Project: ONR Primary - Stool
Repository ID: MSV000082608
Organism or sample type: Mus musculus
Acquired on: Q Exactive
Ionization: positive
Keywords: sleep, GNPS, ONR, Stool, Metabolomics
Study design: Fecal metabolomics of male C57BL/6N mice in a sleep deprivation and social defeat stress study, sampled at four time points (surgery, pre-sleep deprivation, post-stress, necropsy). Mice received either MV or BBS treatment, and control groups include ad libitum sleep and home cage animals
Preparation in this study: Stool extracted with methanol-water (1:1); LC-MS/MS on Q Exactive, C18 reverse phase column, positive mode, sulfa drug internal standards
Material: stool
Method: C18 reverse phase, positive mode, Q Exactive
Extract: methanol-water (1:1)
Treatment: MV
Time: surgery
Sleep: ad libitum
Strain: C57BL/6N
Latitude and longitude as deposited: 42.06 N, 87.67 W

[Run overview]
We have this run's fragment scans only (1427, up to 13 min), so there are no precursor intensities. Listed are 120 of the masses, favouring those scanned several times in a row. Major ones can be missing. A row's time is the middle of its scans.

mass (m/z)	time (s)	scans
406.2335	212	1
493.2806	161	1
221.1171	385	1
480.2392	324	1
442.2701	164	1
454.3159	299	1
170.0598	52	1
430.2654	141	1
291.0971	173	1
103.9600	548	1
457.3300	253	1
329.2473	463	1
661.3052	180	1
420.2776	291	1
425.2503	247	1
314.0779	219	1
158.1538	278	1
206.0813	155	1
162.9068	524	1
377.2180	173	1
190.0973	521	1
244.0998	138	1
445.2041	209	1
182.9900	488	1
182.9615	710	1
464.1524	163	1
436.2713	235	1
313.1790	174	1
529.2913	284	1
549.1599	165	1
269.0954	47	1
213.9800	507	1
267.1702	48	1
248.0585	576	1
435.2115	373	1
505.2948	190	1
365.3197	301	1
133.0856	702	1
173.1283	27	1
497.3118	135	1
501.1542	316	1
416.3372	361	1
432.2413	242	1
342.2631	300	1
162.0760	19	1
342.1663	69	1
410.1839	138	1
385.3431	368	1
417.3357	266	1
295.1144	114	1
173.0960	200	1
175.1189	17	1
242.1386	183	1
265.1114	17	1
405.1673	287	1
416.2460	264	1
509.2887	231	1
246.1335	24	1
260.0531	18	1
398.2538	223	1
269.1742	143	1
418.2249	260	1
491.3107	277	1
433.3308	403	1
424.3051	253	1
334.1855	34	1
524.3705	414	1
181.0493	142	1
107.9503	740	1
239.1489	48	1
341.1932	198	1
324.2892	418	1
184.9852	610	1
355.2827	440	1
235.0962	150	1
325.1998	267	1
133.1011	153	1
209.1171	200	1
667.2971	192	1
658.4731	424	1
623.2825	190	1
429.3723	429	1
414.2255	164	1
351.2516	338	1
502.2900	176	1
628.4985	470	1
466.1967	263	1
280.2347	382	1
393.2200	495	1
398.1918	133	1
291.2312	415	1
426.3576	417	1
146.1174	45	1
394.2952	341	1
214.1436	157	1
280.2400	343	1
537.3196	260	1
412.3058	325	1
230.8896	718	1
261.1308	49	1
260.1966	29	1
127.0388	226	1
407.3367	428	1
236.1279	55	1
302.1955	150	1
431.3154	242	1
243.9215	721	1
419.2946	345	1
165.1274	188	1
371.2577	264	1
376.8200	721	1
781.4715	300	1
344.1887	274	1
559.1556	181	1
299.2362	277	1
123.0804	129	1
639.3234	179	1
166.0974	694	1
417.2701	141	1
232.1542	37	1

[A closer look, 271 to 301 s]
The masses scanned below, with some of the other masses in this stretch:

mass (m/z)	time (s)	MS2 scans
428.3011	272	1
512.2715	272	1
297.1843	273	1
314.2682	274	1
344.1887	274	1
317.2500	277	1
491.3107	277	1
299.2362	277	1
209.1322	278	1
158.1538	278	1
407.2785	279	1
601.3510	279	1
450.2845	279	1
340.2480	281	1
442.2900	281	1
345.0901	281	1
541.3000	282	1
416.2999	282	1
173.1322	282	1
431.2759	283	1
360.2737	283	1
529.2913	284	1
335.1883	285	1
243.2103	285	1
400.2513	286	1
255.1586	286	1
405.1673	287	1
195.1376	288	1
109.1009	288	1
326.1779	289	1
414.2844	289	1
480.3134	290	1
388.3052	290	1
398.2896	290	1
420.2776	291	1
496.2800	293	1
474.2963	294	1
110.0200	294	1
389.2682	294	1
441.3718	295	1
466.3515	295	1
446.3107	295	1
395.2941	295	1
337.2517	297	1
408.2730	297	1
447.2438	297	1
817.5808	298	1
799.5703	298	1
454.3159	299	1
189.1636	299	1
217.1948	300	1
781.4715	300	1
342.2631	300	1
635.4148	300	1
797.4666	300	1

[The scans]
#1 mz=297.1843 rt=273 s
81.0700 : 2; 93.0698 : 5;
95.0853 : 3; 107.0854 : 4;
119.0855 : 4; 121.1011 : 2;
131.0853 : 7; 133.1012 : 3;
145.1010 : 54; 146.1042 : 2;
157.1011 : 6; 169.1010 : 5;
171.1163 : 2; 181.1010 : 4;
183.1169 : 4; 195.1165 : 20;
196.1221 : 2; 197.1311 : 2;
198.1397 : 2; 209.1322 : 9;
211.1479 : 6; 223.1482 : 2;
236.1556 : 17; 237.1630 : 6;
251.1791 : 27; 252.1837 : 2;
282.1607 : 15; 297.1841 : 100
Ion formula C20H25O2+; adduct and structure open. (p = 1.00). Likely class: Prenol lipids.
Peaks:
- 93.0698 = C7H9+
- 95.0853 = C7H11+
- 107.0854 = C8H11+
- 119.0855 = C9H11+
- 131.0853 = C10H11+
- 133.1012 = C10H13+
- 145.1010 = C11H13+
- 157.1011 = C12H13+
- 169.1010 = C13H13+
- 171.1163 = C13H15+
- 181.1010 = C14H13+
- 183.1169 = C14H15+
- 195.1165 = C15H15+
- 209.1322 = C16H17+ (C4H8O2 lost)
- 211.1479 = C16H19+ (C4H6O2 lost)
- 236.1556 = C18H20+•
- 237.1630 = C18H21+ (C2H4O2 lost)
- 251.1791 = C19H23+ (CH2O2 lost)
- 282.1607 = C19H22O2+•
- 297.1841 = C20H25O2+ (precursor)

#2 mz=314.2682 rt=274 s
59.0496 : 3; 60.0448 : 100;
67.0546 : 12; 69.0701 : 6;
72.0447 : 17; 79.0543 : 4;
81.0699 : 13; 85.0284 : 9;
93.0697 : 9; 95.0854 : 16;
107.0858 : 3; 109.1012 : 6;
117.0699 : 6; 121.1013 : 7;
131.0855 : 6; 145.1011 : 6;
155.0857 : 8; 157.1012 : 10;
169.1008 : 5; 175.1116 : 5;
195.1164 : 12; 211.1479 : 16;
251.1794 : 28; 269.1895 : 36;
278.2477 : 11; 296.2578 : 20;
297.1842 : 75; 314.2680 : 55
Ion formula C18H36NO3+; adduct and structure open. (p = 1.00).
Peaks:
- 60.0448 = C2H6NO+
- 67.0546 = C5H7+
- 69.0701 = C5H9+
- 72.0447 = C3H6NO+
- 81.0699 = C6H9+
- 85.0284 = C4H5O2+
- 93.0697 = C7H9+
- 95.0854 = C7H11+
- 109.1012 = C8H13+
- 117.0699 = C9H9+
- 121.1013 = C9H13+
- 131.0855 = C10H11+
- 145.1011 = C11H13+
- 157.1012 = C12H13+
- 278.2477 = C18H32NO+ (2 H2O lost)
- 296.2578 = C18H34NO2+ (H2O lost)
- 314.2680 = C18H36NO3+ (precursor)
Candidates for C18H35NO3 [M+H]+, with the chance of each:
- 12-[5-hydroxy-6-(hydroxymethyl)piperidin-2-yl]dodecan-2-one, CC(=O)CCCCCCCCCCC1CCC(O)C(CO)N1 0.14
- Prosopinine, CCC(=O)CCCCCCCCCC1CCC(O)C(CO)N1 0.09
- 12-[5-hydroxy-6-(hydroxymethyl)piperidin-2-yl]dodecan-6-one, CCCCCC(=O)CCCCCCC1CCC(O)C(CO)N1 0.04
- something else 0.73

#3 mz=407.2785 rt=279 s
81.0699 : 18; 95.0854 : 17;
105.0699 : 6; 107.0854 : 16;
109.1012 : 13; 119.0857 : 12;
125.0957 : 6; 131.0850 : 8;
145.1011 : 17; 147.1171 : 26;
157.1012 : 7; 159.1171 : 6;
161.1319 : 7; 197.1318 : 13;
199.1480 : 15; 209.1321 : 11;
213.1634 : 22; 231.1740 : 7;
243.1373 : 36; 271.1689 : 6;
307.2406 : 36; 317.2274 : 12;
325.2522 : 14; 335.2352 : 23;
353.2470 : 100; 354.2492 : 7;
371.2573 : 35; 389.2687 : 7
Putatively 3-alpha-7-beta-12-keto (C24H38O5, [M+H]+): CC(CCC(=O)O)C1CCC2C3C(O)CC4CC(O)CCC4(C)C3CC(=O)C12C. Compound class: Lipids and lipid-like molecules > Steroids and steroid derivatives.
Peaks:
- 81.0699 = C6H9+
- 95.0854 = C7H11+
- 105.0699 = C8H9+
- 107.0854 = C8H11+
- 109.1012 = C8H13+
- 119.0857 = C9H11+
- 131.0850 = C10H11+
- 145.1011 = C11H13+
- 147.1171 = C11H15+
- 157.1012 = C12H13+
- 159.1171 = C12H15+
- 161.1319 = C12H17+
- 197.1318 = C15H17+
- 199.1480 = C15H19+
- 213.1634 = C16H21+
- 231.1740 = C16H23O+
- 307.2406 = C23H31+
- 317.2274 = C24H29+
- 325.2522 = C23H33O+
- 353.2470 = C24H33O2+ (3 H2O lost)
- 371.2573 = C24H35O3+ (2 H2O lost)
- 389.2687 = C24H37O4+ (H2O lost)

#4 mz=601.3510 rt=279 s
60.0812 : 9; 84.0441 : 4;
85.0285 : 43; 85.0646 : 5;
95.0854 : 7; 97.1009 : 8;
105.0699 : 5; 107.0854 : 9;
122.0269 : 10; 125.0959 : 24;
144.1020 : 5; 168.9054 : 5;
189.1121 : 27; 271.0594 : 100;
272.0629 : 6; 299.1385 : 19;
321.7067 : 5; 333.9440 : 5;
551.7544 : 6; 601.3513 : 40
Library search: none. Formula: undetermined. Small ions: 144.1020 C7H14NO2+, 125.0959 C8H13O+, 107.0854 C8H11+, 97.1009 C7H13+, 95.0854 C7H11+, 85.0285 C4H5O2+, 60.0812 C3H10N+. Possible markers: 85.0285 (the acylcarnitine marker).

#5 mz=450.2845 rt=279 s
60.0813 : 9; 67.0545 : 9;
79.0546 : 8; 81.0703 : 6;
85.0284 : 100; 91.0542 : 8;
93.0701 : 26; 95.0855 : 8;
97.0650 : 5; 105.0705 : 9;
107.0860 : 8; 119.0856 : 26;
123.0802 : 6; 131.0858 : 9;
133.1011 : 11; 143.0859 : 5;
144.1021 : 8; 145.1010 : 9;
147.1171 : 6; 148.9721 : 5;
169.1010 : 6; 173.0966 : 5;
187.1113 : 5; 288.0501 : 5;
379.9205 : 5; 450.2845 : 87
Ion formula C25H40NO6+; adduct and structure open. (p = 1.00). Likely class: Fatty Acyls.
Peaks:
- 60.0813 = C3H10N+
- 67.0545 = C5H7+
- 79.0546 = C6H7+
- 81.0703 = C6H9+
- 85.0284 = C4H5O2+
- 91.0542 = C7H7+
- 93.0701 = C7H9+
- 95.0855 = C7H11+
- 97.0650 = C6H9O+
- 105.0705 = C8H9+
- 107.0860 = C8H11+
- 119.0856 = C9H11+
- 123.0802 = C8H11O+
- 131.0858 = C10H11+
- 133.1011 = C10H13+
- 143.0859 = C11H11+
- 144.1021 = C7H14NO2+
- 145.1010 = C11H13+
- 147.1171 = C11H15+
- 169.1010 = C13H13+
- 173.0966 = C12H13O+
- 187.1113 = C13H15O+
- 450.2845 = C25H40NO6+ (precursor)

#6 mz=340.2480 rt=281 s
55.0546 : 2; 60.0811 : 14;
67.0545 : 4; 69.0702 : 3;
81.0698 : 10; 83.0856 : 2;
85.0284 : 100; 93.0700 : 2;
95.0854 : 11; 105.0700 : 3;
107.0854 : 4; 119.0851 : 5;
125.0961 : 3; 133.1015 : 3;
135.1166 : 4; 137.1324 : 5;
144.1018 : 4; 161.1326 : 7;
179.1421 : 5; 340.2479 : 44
Level 3: CAR 12:2 | C19H33NO4 | [M+H]+.
Peaks:
- 60.0811 = C3H10N+
- 67.0545 = C5H7+
- 81.0698 = C6H9+
- 85.0284 = C4H5O2+
- 95.0854 = C7H11+
- 119.0851 = C9H11+
- 135.1166 = C10H15+
- 137.1324 = C10H17+
- 161.1326 = C12H17+
- 179.1421 = C12H19O+
- 340.2479 = C19H34NO4+ (precursor)

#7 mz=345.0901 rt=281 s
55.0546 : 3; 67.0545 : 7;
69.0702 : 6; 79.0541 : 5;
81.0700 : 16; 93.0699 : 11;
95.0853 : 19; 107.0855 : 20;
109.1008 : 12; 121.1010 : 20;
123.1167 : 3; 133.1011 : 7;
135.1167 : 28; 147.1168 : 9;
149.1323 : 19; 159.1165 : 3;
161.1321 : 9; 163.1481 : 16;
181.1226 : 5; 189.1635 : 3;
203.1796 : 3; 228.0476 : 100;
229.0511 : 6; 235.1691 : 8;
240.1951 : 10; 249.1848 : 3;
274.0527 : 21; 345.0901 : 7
Ion C17H17N2O4S+, likely [M+H]+ of C17H16N2O4S; structure open. (p = 0.72).
Peaks:
- 67.0545 = C5H7+
- 69.0702 = C5H9+
- 79.0541 = C6H7+
- 81.0700 = C6H9+
- 93.0699 = C7H9+
- 95.0853 = C7H11+
- 107.0855 = C8H11+
- 121.1010 = C9H13+
- 133.1011 = C10H13+
- 228.0476 = C13H10NOS+
- 274.0527 = C14H12NO3S+ (C3H5NO lost)
- 345.0901 = C17H17N2O4S+ (precursor)

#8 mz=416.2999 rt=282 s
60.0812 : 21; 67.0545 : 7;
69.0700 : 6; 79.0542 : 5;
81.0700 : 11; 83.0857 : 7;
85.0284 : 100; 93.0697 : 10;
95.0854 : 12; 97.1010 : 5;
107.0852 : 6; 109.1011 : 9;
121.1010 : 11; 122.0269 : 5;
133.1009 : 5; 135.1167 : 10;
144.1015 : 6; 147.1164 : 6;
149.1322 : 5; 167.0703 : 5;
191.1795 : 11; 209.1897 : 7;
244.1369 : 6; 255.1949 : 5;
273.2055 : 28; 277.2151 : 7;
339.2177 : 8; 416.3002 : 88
Fragments are those of a acylcarnitine. Mass fits CAR 15:1;O2, C22H41NO6, as [M+H]+.
Peaks:
- 60.0812 = C3H10N+
- 67.0545 = C5H7+
- 69.0700 = C5H9+
- 79.0542 = C6H7+
- 81.0700 = C6H9+
- 83.0857 = C6H11+
- 85.0284 = C4H5O2+
- 93.0697 = C7H9+
- 95.0854 = C7H11+
- 97.1010 = C7H13+
- 107.0852 = C8H11+
- 109.1011 = C8H13+
- 121.1010 = C9H13+
- 133.1009 = C10H13+
- 135.1167 = C10H15+
- 144.1015 = C7H14NO2+
- 147.1164 = C11H15+
- 149.1322 = C11H17+
- 167.0703 = C9H11O3+
- 191.1795 = C14H23+
- 209.1897 = C14H25O+
- 255.1949 = C15H27O3+
- 273.2055 = C15H29O4+
- 339.2177 = C19H31O5+
- 416.3002 = C22H42NO6+ (precursor)

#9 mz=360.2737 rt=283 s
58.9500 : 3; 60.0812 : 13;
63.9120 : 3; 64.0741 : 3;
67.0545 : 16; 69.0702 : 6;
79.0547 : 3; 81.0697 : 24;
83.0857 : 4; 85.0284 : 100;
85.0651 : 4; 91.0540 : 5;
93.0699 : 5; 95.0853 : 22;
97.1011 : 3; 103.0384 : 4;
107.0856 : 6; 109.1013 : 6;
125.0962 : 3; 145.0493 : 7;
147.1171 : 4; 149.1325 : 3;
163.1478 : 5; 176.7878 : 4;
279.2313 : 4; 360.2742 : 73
Lipid: CAR 12:0;O (C19H37NO5, [M+H]+).
Peaks:
- 60.0812 = C3H10N+
- 67.0545 = C5H7+
- 69.0702 = C5H9+
- 81.0697 = C6H9+
- 83.0857 = C6H11+
- 85.0284 = C4H5O2+
- 85.0651 = C5H9O+
- 91.0540 = C7H7+
- 93.0699 = C7H9+
- 95.0853 = C7H11+
- 103.0384 = C4H7O3+
- 107.0856 = C8H11+
- 109.1013 = C8H13+
- 145.0493 = C6H9O4+
- 163.1478 = C12H19+
- 360.2742 = C19H38NO5+ (precursor)

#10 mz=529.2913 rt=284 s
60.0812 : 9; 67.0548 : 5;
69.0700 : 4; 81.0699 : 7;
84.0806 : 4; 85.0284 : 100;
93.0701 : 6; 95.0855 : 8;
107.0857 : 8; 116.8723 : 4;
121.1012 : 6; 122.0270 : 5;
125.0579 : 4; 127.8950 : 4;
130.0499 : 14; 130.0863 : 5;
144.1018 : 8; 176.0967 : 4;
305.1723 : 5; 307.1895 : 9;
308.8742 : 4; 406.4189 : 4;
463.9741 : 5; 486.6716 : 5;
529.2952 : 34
Best ion formula, uncertain: C29H46KO6+. Another ion of the same compound would help confirm this. (p = 0.59).
Peaks:
- 67.0548 = C5H7+
- 69.0700 = C5H9+
- 81.0699 = C6H9+
- 85.0284 = C4H5O2+
- 93.0701 = C7H9+
- 95.0855 = C7H11+
- 107.0857 = C8H11+
- 121.1012 = C9H13+
- 307.1895 = C18H27O4+
- 529.2952 = C29H46KO6+ (precursor)

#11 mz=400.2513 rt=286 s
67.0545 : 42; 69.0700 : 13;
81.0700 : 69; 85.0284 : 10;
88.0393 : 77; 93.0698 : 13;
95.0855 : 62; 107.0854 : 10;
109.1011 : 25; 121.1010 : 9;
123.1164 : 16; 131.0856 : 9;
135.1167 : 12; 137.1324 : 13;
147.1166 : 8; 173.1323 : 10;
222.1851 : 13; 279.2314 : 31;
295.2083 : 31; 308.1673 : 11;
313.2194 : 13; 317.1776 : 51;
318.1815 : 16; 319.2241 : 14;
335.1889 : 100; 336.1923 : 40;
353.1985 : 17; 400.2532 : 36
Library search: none. Formula: undetermined. Small ions: 173.1323 C13H17+, 147.1166 C11H15+, 137.1324 C10H17+, 135.1167 C10H15+, 131.0856 C10H11+, 123.1164 C9H15+, 121.1010 C9H13+, 109.1011 C8H13+, 107.0854 C8H11+, 95.0855 C7H11+, 93.0698 C7H9+, 88.0393 C3H6NO2+, 85.0284 C4H5O2+, 81.0700 C6H9+, 69.0700 C5H9+, 67.0545 C5H7+.

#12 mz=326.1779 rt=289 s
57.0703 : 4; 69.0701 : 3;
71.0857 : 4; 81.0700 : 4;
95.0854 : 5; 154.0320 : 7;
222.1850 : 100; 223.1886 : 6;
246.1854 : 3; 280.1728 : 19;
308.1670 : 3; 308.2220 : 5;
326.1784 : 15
Ion formula C17H28NO3S+; adduct and structure open. (p = 0.98).
Peaks:
- 71.0857 = C5H11+
- 81.0700 = C6H9+
- 95.0854 = C7H11+
- 154.0320 = C7H8NOS+
- 222.1850 = C14H24NO+
- 280.1728 = C16H26NOS+ (CH2O2 lost)
- 326.1784 = C17H28NO3S+ (precursor)

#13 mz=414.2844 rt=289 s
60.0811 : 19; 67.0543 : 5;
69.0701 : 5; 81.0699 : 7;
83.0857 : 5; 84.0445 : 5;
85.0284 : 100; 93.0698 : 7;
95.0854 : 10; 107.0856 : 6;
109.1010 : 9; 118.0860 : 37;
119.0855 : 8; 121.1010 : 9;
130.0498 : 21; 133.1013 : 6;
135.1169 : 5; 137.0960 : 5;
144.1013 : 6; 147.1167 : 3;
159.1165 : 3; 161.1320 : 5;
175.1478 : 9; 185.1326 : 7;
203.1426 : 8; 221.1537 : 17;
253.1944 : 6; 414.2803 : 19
Level 3: CAR 15:2;O2 | C22H39NO6 | [M+H]+.
Peaks:
- 60.0811 = C3H10N+
- 67.0543 = C5H7+
- 69.0701 = C5H9+
- 81.0699 = C6H9+
- 83.0857 = C6H11+
- 84.0445 = C4H6NO+
- 85.0284 = C4H5O2+
- 93.0698 = C7H9+
- 95.0854 = C7H11+
- 107.0856 = C8H11+
- 109.1010 = C8H13+
- 118.0860 = C5H12NO2+
- 119.0855 = C9H11+
- 121.1010 = C9H13+
- 130.0498 = C5H8NO3+
- 133.1013 = C10H13+
- 135.1169 = C10H15+
- 137.0960 = C9H13O+
- 144.1013 = C7H14NO2+
- 161.1320 = C12H17+
- 175.1478 = C13H19+
- 185.1326 = C14H17+
- 203.1426 = C14H19O+
- 221.1537 = C14H21O2+
- 253.1944 = C19H25+
- 414.2803 = C22H40NO6+ (precursor)

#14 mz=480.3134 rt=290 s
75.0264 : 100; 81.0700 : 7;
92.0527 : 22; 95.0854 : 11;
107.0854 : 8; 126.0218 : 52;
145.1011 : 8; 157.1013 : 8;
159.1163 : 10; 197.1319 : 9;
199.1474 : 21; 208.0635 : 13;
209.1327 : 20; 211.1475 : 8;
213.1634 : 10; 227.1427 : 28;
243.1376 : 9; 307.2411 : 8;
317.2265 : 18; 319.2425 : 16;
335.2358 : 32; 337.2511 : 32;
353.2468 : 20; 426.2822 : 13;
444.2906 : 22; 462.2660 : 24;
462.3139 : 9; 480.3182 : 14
Ion C27H46NO4S+, likely [M+H]+ of C27H45NO4S; structure open. (p = 0.90). Likely class: Steroids and steroid derivatives.
Peaks:
- 75.0264 = C3H7S+
- 81.0700 = C6H9+
- 92.0527 = C3H10NS+
- 95.0854 = C7H11+
- 107.0854 = C8H11+
- 126.0218 = C2H8NO3S+
- 145.1011 = C11H13+
- 157.1013 = C12H13+
- 159.1163 = C12H15+
- 197.1319 = C15H17+
- 199.1474 = C15H19+
- 208.0635 = C7H14NO4S+
- 209.1327 = C16H17+
- 211.1475 = C16H19+
- 213.1634 = C16H21+
- 227.1427 = C16H19O+
- 243.1376 = C16H19O2+
- 317.2265 = C24H29+
- 319.2425 = C24H31+
- 335.2358 = C24H31O+
- 337.2511 = C24H33O+
- 353.2468 = C24H33O2+
- 426.2822 = C27H40NOS+ (3 H2O lost)
- 480.3182 = C27H46NO4S+ (precursor)
Candidates for C27H45NO4S [M+H]+, with the chance of each:
- CSCCNC(=O)CCC(C)C1CCC2C3C(O)CC4CC(O)CCC4(C)C3CC(=O)C12C (in silico) 0.14
- something else 0.86

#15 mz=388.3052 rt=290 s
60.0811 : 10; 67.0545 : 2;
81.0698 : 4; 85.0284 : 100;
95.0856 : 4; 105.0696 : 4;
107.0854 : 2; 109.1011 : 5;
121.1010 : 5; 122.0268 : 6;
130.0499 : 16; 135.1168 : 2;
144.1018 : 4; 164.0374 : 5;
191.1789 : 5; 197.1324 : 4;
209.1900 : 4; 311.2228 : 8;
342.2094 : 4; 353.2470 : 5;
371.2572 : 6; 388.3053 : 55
Fragments are those of a acylcarnitine. Mass fits CAR 14:0;O, C21H41NO5, as [M+H]+.
Peaks:
- 60.0811 = C3H10N+
- 81.0698 = C6H9+
- 85.0284 = C4H5O2+
- 95.0856 = C7H11+
- 105.0696 = C8H9+
- 109.1011 = C8H13+
- 121.1010 = C9H13+
- 130.0499 = C5H8NO3+
- 191.1789 = C14H23+
- 311.2228 = C18H31O4+
- 388.3053 = C21H42NO5+ (precursor)

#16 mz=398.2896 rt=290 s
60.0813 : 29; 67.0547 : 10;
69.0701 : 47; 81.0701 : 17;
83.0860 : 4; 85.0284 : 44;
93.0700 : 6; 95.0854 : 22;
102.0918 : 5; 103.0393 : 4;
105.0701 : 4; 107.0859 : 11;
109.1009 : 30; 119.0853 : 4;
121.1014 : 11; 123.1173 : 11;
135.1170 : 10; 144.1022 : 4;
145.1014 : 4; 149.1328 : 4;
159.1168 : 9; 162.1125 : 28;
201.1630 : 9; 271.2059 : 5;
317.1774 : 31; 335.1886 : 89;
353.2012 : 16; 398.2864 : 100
[M+H]+ of CAR 15:2;O, C22H39NO5 (rule-based lipid annotation). Only the carbons, unsaturation and extra oxygens of the chain are known.
Peaks:
- 60.0813 = C3H10N+
- 67.0547 = C5H7+
- 69.0701 = C5H9+
- 81.0701 = C6H9+
- 83.0860 = C6H11+
- 85.0284 = C4H5O2+
- 93.0700 = C7H9+
- 95.0854 = C7H11+
- 102.0918 = C5H12NO+
- 103.0393 = C4H7O3+
- 105.0701 = C8H9+
- 107.0859 = C8H11+
- 109.1009 = C8H13+
- 119.0853 = C9H11+
- 121.1014 = C9H13+
- 123.1173 = C9H15+
- 135.1170 = C10H15+
- 144.1022 = C7H14NO2+
- 145.1014 = C11H13+
- 149.1328 = C11H17+
- 159.1168 = C12H15+
- 162.1125 = C7H16NO3+
- 201.1630 = C15H21+
- 271.2059 = C19H27O+
- 398.2864 = C22H40NO5+ (precursor)

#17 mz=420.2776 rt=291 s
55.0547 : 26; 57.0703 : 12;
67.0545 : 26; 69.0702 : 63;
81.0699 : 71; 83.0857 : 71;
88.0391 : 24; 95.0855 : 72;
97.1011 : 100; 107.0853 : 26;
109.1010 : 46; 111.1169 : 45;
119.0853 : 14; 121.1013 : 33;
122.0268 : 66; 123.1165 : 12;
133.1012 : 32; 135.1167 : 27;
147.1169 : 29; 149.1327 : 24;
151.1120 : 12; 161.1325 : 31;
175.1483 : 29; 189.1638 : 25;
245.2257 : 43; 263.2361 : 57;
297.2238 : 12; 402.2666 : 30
Ion C21H42NO5S+, likely [M+H]+ of C21H41NO5S; structure open. (p = 0.99).
Peaks:
- 55.0547 = C4H7+
- 57.0703 = C4H9+
- 67.0545 = C5H7+
- 69.0702 = C5H9+
- 81.0699 = C6H9+
- 83.0857 = C6H11+
- 88.0391 = C3H6NO2+
- 95.0855 = C7H11+
- 97.1011 = C7H13+
- 107.0853 = C8H11+
- 109.1010 = C8H13+
- 111.1169 = C8H15+
- 119.0853 = C9H11+
- 121.1013 = C9H13+
- 122.0268 = C3H8NO2S+
- 123.1165 = C9H15+
- 133.1012 = C10H13+
- 135.1167 = C10H15+
- 147.1169 = C11H15+
- 149.1327 = C11H17+
- 151.1120 = C10H15O+
- 161.1325 = C12H17+
- 175.1483 = C13H19+
- 189.1638 = C14H21+
- 245.2257 = C18H29+
- 263.2361 = C18H31O+
- 297.2238 = C18H33OS+
- 402.2666 = C21H40NO4S+ (H2O lost)

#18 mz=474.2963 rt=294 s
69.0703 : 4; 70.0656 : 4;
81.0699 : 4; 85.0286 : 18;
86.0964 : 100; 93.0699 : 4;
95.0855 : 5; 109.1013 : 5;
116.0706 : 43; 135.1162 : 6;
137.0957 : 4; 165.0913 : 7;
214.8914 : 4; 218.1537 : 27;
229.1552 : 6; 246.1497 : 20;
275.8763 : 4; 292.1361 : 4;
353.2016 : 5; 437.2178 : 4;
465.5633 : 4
Ion C26H40N3O5+, likely [M+H]+ of C26H39N3O5; structure open. (p = 0.92). Likely class: Carboxylic acids and derivatives.
Peaks:
- 70.0656 = C4H8N+
- 81.0699 = C6H9+
- 85.0286 = C4H5O2+
- 86.0964 = C5H12N+
- 93.0699 = C7H9+
- 95.0855 = C7H11+
- 109.1013 = C8H13+
- 116.0706 = C5H10NO2+
- 135.1162 = C10H15+
- 137.0957 = C9H13O+
- 165.0913 = C10H13O2+
- 218.1537 = C14H20NO+
- 229.1552 = C11H21N2O3+
- 246.1497 = C15H20NO2+

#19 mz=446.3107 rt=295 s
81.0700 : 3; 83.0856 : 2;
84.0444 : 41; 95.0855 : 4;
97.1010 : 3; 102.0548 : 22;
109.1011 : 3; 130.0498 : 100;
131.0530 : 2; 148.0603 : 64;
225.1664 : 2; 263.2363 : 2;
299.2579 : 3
Ion C23H44NO7+, likely [M+H]+ of C23H43NO7; structure open. (p = 1.00). Likely class: Carboxylic acids and derivatives.
Peaks:
- 84.0444 = C4H6NO+
- 95.0855 = C7H11+
- 102.0548 = C4H8NO2+
- 130.0498 = C5H8NO3+
- 148.0603 = C5H10NO4+
Candidates for C23H43NO7 [M+H]+, with the chance of each:
- CCCCCCCCC(O)C(O)CCCCCCCC(=O)NC(CCC(=O)O)C(=O)O (in silico) 0.06
- O=C(O)CCC(NC(=O)CC(O)CCCCCCCCCCCCCCCO)C(=O)O (in silico) 0.05
- CCCCCC(OC(=O)CCC(N)C(=O)O)C(O)CCCCCCCCCCC(=O)O 0.05
- something else 0.84

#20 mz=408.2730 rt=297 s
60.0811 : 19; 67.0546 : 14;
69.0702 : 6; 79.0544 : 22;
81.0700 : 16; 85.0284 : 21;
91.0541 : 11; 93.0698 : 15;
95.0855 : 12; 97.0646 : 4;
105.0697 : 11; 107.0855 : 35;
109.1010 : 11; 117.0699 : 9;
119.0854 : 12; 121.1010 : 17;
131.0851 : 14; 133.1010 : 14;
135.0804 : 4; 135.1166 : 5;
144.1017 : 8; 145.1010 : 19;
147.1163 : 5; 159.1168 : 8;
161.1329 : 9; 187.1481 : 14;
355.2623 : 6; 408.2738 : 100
Fragments are those of a acylcarnitine. Mass fits CAR 16:4;O, C23H37NO5, as [M+H]+.
Peaks:
- 60.0811 = C3H10N+
- 67.0546 = C5H7+
- 69.0702 = C5H9+
- 79.0544 = C6H7+
- 81.0700 = C6H9+
- 85.0284 = C4H5O2+
- 91.0541 = C7H7+
- 93.0698 = C7H9+
- 95.0855 = C7H11+
- 97.0646 = C6H9O+
- 105.0697 = C8H9+
- 107.0855 = C8H11+
- 109.1010 = C8H13+
- 117.0699 = C9H9+
- 119.0854 = C9H11+
- 121.1010 = C9H13+
- 131.0851 = C10H11+
- 133.1010 = C10H13+
- 135.0804 = C9H11O+
- 135.1166 = C10H15+
- 144.1017 = C7H14NO2+
- 145.1010 = C11H13+
- 147.1163 = C11H15+
- 159.1168 = C12H15+
- 161.1329 = C12H17+
- 187.1481 = C14H19+
- 408.2738 = C23H38NO5+ (precursor)

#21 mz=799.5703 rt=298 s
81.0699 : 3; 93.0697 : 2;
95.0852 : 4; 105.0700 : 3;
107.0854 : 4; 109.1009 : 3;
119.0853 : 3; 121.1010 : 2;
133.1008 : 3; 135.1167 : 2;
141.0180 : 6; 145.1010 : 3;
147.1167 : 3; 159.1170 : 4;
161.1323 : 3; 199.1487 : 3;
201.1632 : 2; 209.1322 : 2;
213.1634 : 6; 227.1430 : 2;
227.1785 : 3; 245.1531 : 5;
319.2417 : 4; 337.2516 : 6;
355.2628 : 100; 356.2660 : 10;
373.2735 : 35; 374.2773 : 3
Ion formula C48H79O9+; adduct and structure open. Another ion of the same compound would help confirm this. (p = 0.96).
Peaks:
- 107.0854 = C8H11+
- 141.0180 = C6H5O4+
- 159.1170 = C12H15+
- 213.1634 = C16H21+
- 245.1531 = C16H21O2+
- 337.2516 = C24H33O+
- 355.2628 = C24H35O2+
- 373.2735 = C24H37O3+

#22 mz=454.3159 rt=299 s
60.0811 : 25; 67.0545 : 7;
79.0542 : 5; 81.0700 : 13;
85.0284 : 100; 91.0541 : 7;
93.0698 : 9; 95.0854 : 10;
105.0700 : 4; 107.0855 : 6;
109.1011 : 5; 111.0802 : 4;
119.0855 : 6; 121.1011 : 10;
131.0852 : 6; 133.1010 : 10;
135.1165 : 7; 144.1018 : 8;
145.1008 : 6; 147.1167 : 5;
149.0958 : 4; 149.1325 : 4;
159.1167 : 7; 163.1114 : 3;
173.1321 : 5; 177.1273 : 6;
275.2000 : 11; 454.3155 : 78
acylcarnitine; CAR 18:3;O2; C25H43NO6; [M+H]+. Only the carbons, unsaturation and extra oxygens of the chain are known.
Peaks:
- 60.0811 = C3H10N+
- 67.0545 = C5H7+
- 79.0542 = C6H7+
- 81.0700 = C6H9+
- 85.0284 = C4H5O2+
- 91.0541 = C7H7+
- 93.0698 = C7H9+
- 95.0854 = C7H11+
- 107.0855 = C8H11+
- 109.1011 = C8H13+
- 111.0802 = C7H11O+
- 119.0855 = C9H11+
- 121.1011 = C9H13+
- 131.0852 = C10H11+
- 133.1010 = C10H13+
- 135.1165 = C10H15+
- 144.1018 = C7H14NO2+
- 145.1008 = C11H13+
- 147.1167 = C11H15+
- 149.0958 = C10H13O+
- 159.1167 = C12H15+
- 173.1321 = C13H17+
- 177.1273 = C12H17O+
- 275.2000 = C18H27O2+
- 454.3155 = C25H44NO6+ (precursor)

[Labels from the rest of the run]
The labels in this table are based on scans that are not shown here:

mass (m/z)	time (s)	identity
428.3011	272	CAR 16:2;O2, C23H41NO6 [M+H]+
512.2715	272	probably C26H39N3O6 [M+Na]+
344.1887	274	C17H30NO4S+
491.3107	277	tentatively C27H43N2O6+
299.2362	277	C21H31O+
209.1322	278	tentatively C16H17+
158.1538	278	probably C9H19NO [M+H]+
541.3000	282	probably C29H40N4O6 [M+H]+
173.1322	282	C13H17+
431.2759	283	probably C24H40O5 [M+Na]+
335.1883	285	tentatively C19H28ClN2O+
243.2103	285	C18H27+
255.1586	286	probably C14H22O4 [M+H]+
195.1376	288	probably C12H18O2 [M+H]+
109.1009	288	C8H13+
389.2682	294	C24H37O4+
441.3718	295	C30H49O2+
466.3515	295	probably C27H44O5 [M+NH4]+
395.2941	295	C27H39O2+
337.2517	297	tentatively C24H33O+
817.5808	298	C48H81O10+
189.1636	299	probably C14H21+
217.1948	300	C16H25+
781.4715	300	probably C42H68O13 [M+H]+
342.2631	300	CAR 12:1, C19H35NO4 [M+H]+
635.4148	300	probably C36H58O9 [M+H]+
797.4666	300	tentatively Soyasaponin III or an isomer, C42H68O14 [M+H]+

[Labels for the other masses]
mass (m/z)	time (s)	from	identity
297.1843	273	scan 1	C20H25O2+
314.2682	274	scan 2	C18H36NO3+
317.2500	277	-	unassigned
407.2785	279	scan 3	putatively 3-alpha-7-beta-12-keto, C24H38O5 [M+H]+
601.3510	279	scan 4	unassigned
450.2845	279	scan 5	C25H40NO6+
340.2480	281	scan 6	CAR 12:2, C19H33NO4 [M+H]+
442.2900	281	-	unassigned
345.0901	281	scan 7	probably C17H16N2O4S [M+H]+
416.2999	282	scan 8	CAR 15:1;O2, C22H41NO6 [M+H]+
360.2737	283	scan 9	CAR 12:0;O, C19H37NO5 [M+H]+
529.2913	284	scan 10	tentatively C29H46KO6+
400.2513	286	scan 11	unassigned
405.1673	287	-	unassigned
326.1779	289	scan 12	C17H28NO3S+
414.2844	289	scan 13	CAR 15:2;O2, C22H39NO6 [M+H]+
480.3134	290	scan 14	probably C27H45NO4S [M+H]+
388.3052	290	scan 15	CAR 14:0;O, C21H41NO5 [M+H]+
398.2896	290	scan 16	CAR 15:2;O, C22H39NO5 [M+H]+
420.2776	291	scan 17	probably C21H41NO5S [M+H]+
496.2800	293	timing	probably [M+Na]+ of the molecule that gives 474.2963 (C26H39N3O5)
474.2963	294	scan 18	probably C26H39N3O5 [M+H]+
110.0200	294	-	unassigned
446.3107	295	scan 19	probably C23H43NO7 [M+H]+
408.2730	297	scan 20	CAR 16:4;O, C23H37NO5 [M+H]+
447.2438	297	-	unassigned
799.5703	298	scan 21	probably C48H79O9+
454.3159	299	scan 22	CAR 18:3;O2, C25H43NO6 [M+H]+

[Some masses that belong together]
- At 294 s, 2 masses probably come from one molecule, C26H39N3O5: 474.2963 [M+H]+ and 496.2800 [M+Na]+.